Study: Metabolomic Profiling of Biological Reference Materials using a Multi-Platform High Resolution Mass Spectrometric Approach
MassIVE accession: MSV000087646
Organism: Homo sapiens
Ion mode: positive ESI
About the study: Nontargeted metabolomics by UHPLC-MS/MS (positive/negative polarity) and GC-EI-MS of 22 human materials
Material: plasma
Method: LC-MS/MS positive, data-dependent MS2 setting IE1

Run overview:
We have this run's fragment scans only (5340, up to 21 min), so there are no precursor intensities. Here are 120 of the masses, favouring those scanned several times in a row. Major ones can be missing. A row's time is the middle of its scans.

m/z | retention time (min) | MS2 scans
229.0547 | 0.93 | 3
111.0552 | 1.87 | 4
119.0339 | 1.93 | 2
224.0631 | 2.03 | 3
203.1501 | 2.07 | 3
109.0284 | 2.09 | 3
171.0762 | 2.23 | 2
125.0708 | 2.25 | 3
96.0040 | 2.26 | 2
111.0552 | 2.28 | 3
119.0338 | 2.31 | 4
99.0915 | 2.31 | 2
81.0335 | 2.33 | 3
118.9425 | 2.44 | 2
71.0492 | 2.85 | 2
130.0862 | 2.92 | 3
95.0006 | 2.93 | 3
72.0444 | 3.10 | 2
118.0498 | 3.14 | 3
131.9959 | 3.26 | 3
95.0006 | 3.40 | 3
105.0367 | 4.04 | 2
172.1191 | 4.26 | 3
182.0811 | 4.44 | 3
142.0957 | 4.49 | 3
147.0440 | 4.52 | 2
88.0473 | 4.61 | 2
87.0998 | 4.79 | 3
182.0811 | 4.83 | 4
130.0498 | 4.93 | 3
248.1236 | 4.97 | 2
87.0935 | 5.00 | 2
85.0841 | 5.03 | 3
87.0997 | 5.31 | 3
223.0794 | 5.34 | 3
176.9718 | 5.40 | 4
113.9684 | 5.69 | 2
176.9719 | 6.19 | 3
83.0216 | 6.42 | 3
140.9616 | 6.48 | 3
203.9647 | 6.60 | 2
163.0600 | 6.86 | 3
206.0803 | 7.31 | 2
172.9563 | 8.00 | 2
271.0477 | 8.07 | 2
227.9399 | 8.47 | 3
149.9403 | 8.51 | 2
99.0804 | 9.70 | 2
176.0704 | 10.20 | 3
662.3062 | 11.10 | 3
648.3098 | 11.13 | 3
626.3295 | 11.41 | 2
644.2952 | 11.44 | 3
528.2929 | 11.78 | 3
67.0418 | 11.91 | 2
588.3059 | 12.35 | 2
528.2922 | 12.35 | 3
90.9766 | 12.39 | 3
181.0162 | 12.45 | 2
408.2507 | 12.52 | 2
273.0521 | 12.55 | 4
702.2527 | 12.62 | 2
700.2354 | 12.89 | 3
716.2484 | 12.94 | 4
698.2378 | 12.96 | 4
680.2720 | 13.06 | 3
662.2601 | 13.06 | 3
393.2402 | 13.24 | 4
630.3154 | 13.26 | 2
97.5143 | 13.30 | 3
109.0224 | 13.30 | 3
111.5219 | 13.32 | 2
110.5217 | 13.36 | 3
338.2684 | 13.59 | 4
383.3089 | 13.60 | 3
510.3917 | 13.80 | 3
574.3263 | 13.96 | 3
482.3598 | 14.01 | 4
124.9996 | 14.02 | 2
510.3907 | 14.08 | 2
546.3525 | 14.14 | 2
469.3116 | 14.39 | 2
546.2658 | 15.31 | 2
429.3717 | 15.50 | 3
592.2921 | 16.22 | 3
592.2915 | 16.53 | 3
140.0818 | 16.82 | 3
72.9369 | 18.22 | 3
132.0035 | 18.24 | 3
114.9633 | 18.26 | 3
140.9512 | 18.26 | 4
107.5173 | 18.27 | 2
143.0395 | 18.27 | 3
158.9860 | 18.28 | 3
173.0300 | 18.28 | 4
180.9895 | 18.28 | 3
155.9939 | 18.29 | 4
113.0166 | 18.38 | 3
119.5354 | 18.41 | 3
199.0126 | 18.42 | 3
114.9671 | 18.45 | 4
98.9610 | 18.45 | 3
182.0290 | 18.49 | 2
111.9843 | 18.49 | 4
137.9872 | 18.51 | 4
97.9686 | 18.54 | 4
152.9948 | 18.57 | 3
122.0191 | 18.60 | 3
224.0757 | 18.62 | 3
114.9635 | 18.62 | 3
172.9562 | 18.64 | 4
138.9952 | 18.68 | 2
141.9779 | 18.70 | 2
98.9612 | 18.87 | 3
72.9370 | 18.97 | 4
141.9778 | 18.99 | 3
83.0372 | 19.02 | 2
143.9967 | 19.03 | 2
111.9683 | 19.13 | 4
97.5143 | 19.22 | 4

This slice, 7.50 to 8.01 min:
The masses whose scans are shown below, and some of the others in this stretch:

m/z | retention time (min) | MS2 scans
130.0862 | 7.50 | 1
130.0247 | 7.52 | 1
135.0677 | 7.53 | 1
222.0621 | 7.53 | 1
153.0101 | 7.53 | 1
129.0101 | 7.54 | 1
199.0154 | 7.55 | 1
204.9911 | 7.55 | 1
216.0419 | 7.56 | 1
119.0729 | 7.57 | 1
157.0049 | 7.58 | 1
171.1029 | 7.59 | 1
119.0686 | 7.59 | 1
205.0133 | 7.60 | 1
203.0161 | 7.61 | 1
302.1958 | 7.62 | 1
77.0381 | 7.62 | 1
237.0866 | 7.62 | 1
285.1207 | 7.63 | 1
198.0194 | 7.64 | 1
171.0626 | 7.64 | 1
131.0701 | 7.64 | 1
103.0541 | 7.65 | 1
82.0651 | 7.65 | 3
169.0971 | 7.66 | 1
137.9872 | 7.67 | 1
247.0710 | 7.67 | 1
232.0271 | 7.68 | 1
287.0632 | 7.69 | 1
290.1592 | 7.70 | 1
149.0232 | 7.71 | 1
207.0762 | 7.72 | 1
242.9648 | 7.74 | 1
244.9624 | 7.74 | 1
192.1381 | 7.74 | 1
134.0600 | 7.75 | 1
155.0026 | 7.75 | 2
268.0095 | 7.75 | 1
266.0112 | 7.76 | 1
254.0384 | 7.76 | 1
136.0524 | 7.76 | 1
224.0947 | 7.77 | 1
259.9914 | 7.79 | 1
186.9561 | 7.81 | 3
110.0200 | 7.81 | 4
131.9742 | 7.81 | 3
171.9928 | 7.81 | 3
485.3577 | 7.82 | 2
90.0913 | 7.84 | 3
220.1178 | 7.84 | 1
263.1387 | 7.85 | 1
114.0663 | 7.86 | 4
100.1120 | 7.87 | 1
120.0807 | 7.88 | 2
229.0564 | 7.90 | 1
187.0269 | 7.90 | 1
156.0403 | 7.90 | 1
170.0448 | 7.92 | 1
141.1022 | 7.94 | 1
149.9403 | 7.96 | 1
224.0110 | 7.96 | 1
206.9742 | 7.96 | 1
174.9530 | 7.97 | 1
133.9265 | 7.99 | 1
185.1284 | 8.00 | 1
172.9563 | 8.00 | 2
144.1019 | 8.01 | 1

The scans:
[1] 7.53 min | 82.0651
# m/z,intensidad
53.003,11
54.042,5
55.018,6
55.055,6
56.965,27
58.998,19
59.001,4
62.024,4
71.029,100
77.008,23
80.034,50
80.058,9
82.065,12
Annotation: Composition C5H8N+; not identified further. Another ion of the same compound would help confirm this. Some main peaks are unassigned, so the spectrum may be mixed.

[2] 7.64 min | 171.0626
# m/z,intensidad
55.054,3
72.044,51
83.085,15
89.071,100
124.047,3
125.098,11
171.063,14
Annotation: Tentative composition C6H12NaO4+.

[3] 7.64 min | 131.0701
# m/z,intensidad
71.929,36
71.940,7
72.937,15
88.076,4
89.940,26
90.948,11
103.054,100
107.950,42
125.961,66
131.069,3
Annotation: Reads as inorganic or metal-containing ion. (p = 0.80)

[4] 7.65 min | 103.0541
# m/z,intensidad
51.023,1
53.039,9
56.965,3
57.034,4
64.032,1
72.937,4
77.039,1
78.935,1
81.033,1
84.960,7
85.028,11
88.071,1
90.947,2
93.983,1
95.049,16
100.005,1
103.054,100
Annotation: Composition C8H7+; not identified further.

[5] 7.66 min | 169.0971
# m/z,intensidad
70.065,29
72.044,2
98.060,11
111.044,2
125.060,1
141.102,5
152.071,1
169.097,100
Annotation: Likely Cyclo(-Ala-Pro), CC1N=C(O)C2CCCN2C1=O (C8H12N2O2, [M+H]+). (p = 0.71).
Assigned peaks: 169.097: C8H13N2O2+ precursor; 141.102: C7H13N2O+ loss of CO; 125.060: C7H9O2+ loss of CH4N2; 111.044: C6H7O2+ loss of C2H6N2; 98.060: C5H8NO+ loss of C3H5NO; 72.044: C3H6NO+ loss of C5H7NO; 70.065: C4H8N+ pyrrolinium (proline/pyrrolidine immonium)
Chance of each structure for C8H12N2O2 [M+H]+: 0.71 Cyclo(-Ala-Pro), CC1N=C(O)C2CCCN2C1=O; 0.29 other

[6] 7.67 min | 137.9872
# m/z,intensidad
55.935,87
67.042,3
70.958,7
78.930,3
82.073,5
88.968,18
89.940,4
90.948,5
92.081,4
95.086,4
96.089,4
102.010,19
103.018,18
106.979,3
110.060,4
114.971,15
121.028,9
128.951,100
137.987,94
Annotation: Probably not a sample metabolite as such: iron adduct ion, FeC4H6N2+. (p = 0.96)

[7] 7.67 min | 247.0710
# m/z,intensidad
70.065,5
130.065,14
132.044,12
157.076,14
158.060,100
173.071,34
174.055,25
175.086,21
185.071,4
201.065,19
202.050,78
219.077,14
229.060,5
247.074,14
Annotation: Likely formula C12H10N2O4 ([M+H]+, ion C12H11N2O4+). (p = 0.85).
Assigned peaks: 247.074: C12H11N2O4+ precursor; 229.060: C12H9N2O3+ loss of H2O; 219.077: C11H11N2O3+ loss of CO; 202.050: C11H8NO3+ loss of CH3NO; 201.065: C11H9N2O2+ loss of CH2O2; 185.071: C11H9N2O+ loss of CH2O3; 175.086: C10H11N2O+ loss of C2O3; 174.055: C10H8NO2+ loss of C2H3NO2; 173.071: C10H9N2O+ loss of C2H2O3; 158.060: C10H8NO+ loss of C2H3NO3; 157.076: C10H9N2+ loss of C2H2O4; 132.044: C8H6NO+; 130.065: C9H8N+
Chance of each structure for C12H10N2O4 [M+H]+: 0.15 O=C1NC2(C(=O)O)CCC(=O)N2c2ccccc21; 0.85 other

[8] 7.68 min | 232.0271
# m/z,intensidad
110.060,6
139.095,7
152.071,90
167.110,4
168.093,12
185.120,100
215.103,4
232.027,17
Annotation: Composition C8H10NO5S+; not identified further.

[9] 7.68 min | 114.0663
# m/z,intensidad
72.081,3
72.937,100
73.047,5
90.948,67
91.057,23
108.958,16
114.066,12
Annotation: Tentative composition C4H8N3O+. The call may need more than this one scan. Some main peaks are unassigned, so the spectrum may be mixed.

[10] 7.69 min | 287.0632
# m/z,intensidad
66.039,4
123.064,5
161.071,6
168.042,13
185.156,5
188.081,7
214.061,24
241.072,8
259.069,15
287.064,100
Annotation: Likely formula C12H12N2O5 ([M+Na]+, ion C12H12N2NaO5+). This scan alone may not settle the call. (p = 0.73).
Assigned peaks: 287.064: C12H12N2NaO5+ precursor; 259.069: C11H12N2NaO4+ loss of CO; 214.061: C11H11NaO3+•; 168.042: C9H7NNaO+; 161.071: C9H9N2O+
Chance of each structure for C12H12N2O5 [M+Na]+: 0.10 O=CNC(CC1(O)C(=O)Nc2ccccc21)C(=O)O (in silico); 0.90 other

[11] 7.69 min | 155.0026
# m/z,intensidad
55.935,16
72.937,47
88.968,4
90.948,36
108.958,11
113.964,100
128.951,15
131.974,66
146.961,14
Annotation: Reads as inorganic or metal-containing ion. (p = 0.80)

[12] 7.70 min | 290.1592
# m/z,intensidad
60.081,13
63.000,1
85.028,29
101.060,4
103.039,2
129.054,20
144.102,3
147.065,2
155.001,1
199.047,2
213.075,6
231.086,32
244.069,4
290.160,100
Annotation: Level 3: CAR 6:1;O2 | C13H23NO6 | [M+H]+.
Assigned peaks: 290.160: C13H24NO6+ precursor; 231.086: C10H15O6+ loss of C3H9N; 213.075: C10H13O5+; 147.065: C6H11O4+; 144.102: C7H14NO2+; 129.054: C6H9O3+; 103.039: C4H7O3+; 101.060: C5H9O2+; 85.028: C4H5O2+; 60.081: C3H10N+

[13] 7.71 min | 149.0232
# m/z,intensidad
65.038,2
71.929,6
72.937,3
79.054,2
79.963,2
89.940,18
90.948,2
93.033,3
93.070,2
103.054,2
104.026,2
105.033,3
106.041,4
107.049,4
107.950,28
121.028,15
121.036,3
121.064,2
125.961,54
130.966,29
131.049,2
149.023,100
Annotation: Reads as inorganic or metal-containing ion. (p = 0.80)

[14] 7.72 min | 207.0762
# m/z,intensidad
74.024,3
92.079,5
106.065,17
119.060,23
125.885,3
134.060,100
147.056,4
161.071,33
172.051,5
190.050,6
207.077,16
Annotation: Likely formula C10H10N2O3 ([M+H]+, ion C10H11N2O3+). (p = 0.87).
Assigned peaks: 207.077: C10H11N2O3+ precursor; 190.050: C10H8NO3+ loss of NH3; 161.071: C9H9N2O+ loss of CH2O2; 134.060: C8H8NO+ loss of C2H3NO2; 119.060: C7H7N2+ loss of C3H4O3; 106.065: C7H8N+
Chance of each structure for C10H10N2O3 [M+H]+: 0.50 2-amino-3-(2,1-benzoxazol-3-yl)propanoic acid, NC(Cc1onc2ccccc12)C(=O)O; 0.50 other

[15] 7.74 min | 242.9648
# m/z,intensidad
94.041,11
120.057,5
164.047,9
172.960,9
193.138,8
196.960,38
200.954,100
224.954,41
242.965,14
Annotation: Likely formula C9H7BrO3 ([M+H]+, ion C9H8BrO3+). (p = 0.87).
Assigned peaks: 242.965: C9H8BrO3+ precursor; 224.954: C9H6BrO2+ loss of H2O; 200.954: C7H6BrO2+ loss of C2H2O; 196.960: C8H6BrO+ loss of CH2O2; 172.960: C6H6BrO+ loss of C3H2O2; 94.041: C6H6O+•

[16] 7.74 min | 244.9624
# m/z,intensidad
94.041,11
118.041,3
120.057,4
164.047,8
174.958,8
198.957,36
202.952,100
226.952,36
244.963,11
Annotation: Reads as inorganic or metal-containing ion. (p = 0.80)

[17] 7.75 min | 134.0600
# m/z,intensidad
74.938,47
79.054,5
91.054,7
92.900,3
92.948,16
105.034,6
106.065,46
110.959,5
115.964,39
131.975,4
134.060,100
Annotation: Composition C8H8NO+; not identified further. Possibly formed in the source.

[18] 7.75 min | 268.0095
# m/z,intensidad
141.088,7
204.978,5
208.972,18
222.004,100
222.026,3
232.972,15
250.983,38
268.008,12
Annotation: Formula candidates: C11H10NO3S2+ 0.77. The first would be C11H9NO3S2 as [M+H]+. Assuming C11H10NO3S2+: fragments: 250.983 C11H7O3S2+, 222.004 C10H8NOS2+, 208.972 C9H5O2S2+. Mass differences fit NH3 to 250.983, H2O + NH3 to 232.972, CH2O2 to 222.004.

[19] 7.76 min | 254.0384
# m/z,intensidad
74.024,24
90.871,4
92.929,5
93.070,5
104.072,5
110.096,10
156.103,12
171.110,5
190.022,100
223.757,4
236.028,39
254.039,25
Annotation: Mass differences fit H2O to 236.028, CH2O2 + H2O to 190.022. Low-mass fragments fit 74.024 C2H4NO2+.

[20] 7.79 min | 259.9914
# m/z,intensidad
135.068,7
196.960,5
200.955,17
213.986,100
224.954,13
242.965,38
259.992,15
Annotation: Likely 3-Bromo-tyrosine, NC(Cc1ccc(O)c(Br)c1)C(=O)O (C9H10BrNO3, [M+H]+). (p = 0.75). Likely class: Carboxylic acids and derivatives.
Assigned peaks: 259.992: C9H11BrNO3+ precursor; 242.965: C9H8BrO3+ loss of NH3; 224.954: C9H6BrO2+ loss of H2O + NH3; 213.986: C8H9BrNO+ loss of CH2O2; 200.955: C7H6BrO2+ loss of C2H5NO; 196.960: C8H6BrO+ loss of CH5NO2
Chance of each structure for C9H10BrNO3 [M+H]+: 0.75 3-Bromo-tyrosine, NC(Cc1ccc(O)c(Br)c1)C(=O)O; 0.25 other

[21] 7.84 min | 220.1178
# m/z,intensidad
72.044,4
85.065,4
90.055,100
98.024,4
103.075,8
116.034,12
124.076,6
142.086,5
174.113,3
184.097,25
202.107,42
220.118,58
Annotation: C9H17NO5, seen as [M+H]+. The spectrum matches pantothenic acid, CC(C)(CO)C(O)C(=O)NCCC(=O)O (MSI level 2). Belongs to Organic oxygen compounds / Organooxygen compounds.
Assigned peaks: 220.118: C9H18NO5+ precursor; 202.107: C9H16NO4+ loss of H2O; 184.097: C9H14NO3+ loss of 2 H2O; 174.113: C8H16NO3+ loss of CH2O2; 142.086: C7H12NO2+ loss of C2H6O3; 124.076: C7H10NO+; 116.034: C4H6NO3+ from *C(=O)NCCC(=O)O; 103.075: C5H11O2+ from *C(O)C(C)(C)CO; 98.024: C4H4NO2+; 90.055: C3H8NO2+; 85.065: C5H9O+; 72.044: C3H6NO+

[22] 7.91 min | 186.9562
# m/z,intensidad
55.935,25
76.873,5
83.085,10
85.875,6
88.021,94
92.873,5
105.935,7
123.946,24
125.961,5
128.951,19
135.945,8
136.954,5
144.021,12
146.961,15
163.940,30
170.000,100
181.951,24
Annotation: Probably not a sample metabolite as such: iron adduct ion, FeC4H5NO4+. (p = 0.70)

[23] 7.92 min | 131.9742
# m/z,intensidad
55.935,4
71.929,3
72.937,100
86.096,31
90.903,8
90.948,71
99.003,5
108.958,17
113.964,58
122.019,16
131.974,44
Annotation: Reads as inorganic or metal-containing ion. (p = 0.80)

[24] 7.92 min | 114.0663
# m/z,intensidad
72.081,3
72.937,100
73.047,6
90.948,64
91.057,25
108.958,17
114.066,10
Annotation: Tentative composition C4H8N3O+. The call may need more than this one scan. Some main peaks are unassigned, so the spectrum may be mixed.

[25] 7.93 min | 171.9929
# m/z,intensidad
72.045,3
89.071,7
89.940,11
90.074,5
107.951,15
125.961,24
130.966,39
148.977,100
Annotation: Reads as inorganic or metal-containing ion. (p = 0.80)

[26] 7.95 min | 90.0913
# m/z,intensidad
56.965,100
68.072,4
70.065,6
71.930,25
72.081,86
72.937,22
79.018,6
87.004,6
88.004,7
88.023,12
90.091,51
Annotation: Composition C4H12NO+; not identified further.

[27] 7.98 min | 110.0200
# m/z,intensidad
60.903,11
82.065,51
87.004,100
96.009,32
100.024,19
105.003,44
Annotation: Reads as inorganic or metal-containing ion. This scan alone may not settle the call. (p = 0.90)

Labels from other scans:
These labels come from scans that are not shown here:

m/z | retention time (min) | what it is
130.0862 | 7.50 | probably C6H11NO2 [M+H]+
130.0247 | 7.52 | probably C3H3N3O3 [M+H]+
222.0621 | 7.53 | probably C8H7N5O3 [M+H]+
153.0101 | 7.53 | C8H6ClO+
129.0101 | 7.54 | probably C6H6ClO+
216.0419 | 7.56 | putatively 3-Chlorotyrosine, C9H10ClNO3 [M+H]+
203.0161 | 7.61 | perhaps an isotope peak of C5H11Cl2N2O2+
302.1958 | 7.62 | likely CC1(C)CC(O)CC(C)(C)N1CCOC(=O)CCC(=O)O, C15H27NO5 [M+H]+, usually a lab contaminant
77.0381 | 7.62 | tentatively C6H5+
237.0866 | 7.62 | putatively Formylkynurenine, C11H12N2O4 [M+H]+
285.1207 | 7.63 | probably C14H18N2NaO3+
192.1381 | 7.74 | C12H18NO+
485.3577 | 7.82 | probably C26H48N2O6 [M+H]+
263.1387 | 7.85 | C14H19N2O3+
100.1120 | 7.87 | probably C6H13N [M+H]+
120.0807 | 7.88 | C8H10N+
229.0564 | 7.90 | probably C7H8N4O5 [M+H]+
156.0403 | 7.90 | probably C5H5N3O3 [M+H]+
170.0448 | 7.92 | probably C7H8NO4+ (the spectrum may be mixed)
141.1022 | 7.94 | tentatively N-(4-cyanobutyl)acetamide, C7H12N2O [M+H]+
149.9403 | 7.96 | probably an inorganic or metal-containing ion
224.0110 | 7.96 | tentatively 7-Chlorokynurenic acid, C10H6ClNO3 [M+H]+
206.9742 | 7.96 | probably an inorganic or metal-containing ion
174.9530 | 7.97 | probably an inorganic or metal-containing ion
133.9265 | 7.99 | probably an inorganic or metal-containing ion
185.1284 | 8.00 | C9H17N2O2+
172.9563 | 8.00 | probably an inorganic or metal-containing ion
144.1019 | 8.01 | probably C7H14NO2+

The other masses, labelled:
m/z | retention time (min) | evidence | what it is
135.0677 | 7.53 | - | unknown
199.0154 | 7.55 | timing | probably [M+H-NH3]+ of the molecule that gives 216.0419 (putatively 3-Chlorotyrosine)
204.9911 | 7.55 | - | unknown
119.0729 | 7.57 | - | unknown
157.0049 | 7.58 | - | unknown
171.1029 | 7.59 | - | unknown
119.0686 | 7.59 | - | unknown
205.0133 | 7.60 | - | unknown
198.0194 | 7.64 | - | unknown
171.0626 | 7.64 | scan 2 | tentatively C6H12NaO4+
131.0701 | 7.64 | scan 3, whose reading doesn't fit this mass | unknown
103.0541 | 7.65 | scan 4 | probably C8H7+
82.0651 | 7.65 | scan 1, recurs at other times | probably C5H8N+ (the spectrum may be mixed) (perhaps background, or a peak's tail)
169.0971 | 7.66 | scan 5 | likely Cyclo(-Ala-Pro), C8H12N2O2 [M+H]+
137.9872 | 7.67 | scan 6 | probably an iron adduct ion
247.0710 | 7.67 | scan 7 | probably C12H10N2O4 [M+H]+
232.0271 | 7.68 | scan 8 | probably C8H10NO5S+
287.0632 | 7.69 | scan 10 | probably C12H12N2O5 [M+Na]+
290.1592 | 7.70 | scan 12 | CAR 6:1;O2, C13H23NO6 [M+H]+
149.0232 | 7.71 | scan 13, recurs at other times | probably an inorganic or metal-containing ion (perhaps background, or a peak's tail)
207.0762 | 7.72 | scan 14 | probably C10H10N2O3 [M+H]+
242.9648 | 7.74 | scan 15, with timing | probably [M+H-NH3]+ of the molecule that gives 259.9914 (likely 3-Bromo-tyrosine)
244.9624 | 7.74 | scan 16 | probably an inorganic or metal-containing ion
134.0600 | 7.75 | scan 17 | probably C8H8NO+
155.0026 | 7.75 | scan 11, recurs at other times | probably an inorganic or metal-containing ion (perhaps background, or a peak's tail)
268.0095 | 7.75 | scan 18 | unknown
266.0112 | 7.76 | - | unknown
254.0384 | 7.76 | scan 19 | unknown
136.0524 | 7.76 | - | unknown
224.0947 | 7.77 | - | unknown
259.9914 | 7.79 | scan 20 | likely 3-Bromo-tyrosine, C9H10BrNO3 [M+H]+
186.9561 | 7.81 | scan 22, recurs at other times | probably an iron adduct ion (perhaps background, or a peak's tail)
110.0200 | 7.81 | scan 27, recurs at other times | probably an inorganic or metal-containing ion (perhaps background, or a peak's tail)
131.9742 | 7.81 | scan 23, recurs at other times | probably an inorganic or metal-containing ion (perhaps background, or a peak's tail)
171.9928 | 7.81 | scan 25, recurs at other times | probably an inorganic or metal-containing ion (perhaps background, or a peak's tail)
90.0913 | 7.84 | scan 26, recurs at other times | probably C4H12NO+ (perhaps background, or a peak's tail)
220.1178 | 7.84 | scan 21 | putatively pantothenic acid, C9H17NO5 [M+H]+
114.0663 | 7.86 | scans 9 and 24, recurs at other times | tentatively C4H8N3O+ (the spectrum may be mixed) (perhaps background, or a peak's tail)
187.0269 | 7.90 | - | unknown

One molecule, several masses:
- At 7.56 min, 2 masses probably come from one molecule, putatively 3-Chlorotyrosine (C9H10ClNO3): 216.0419 [M+H]+ and 199.0154 [M+H-NH3]+.
- At 7.79 min, 2 masses probably come from one molecule, likely 3-Bromo-tyrosine (C9H10BrNO3): 259.9914 [M+H]+ and 242.9648 [M+H-NH3]+.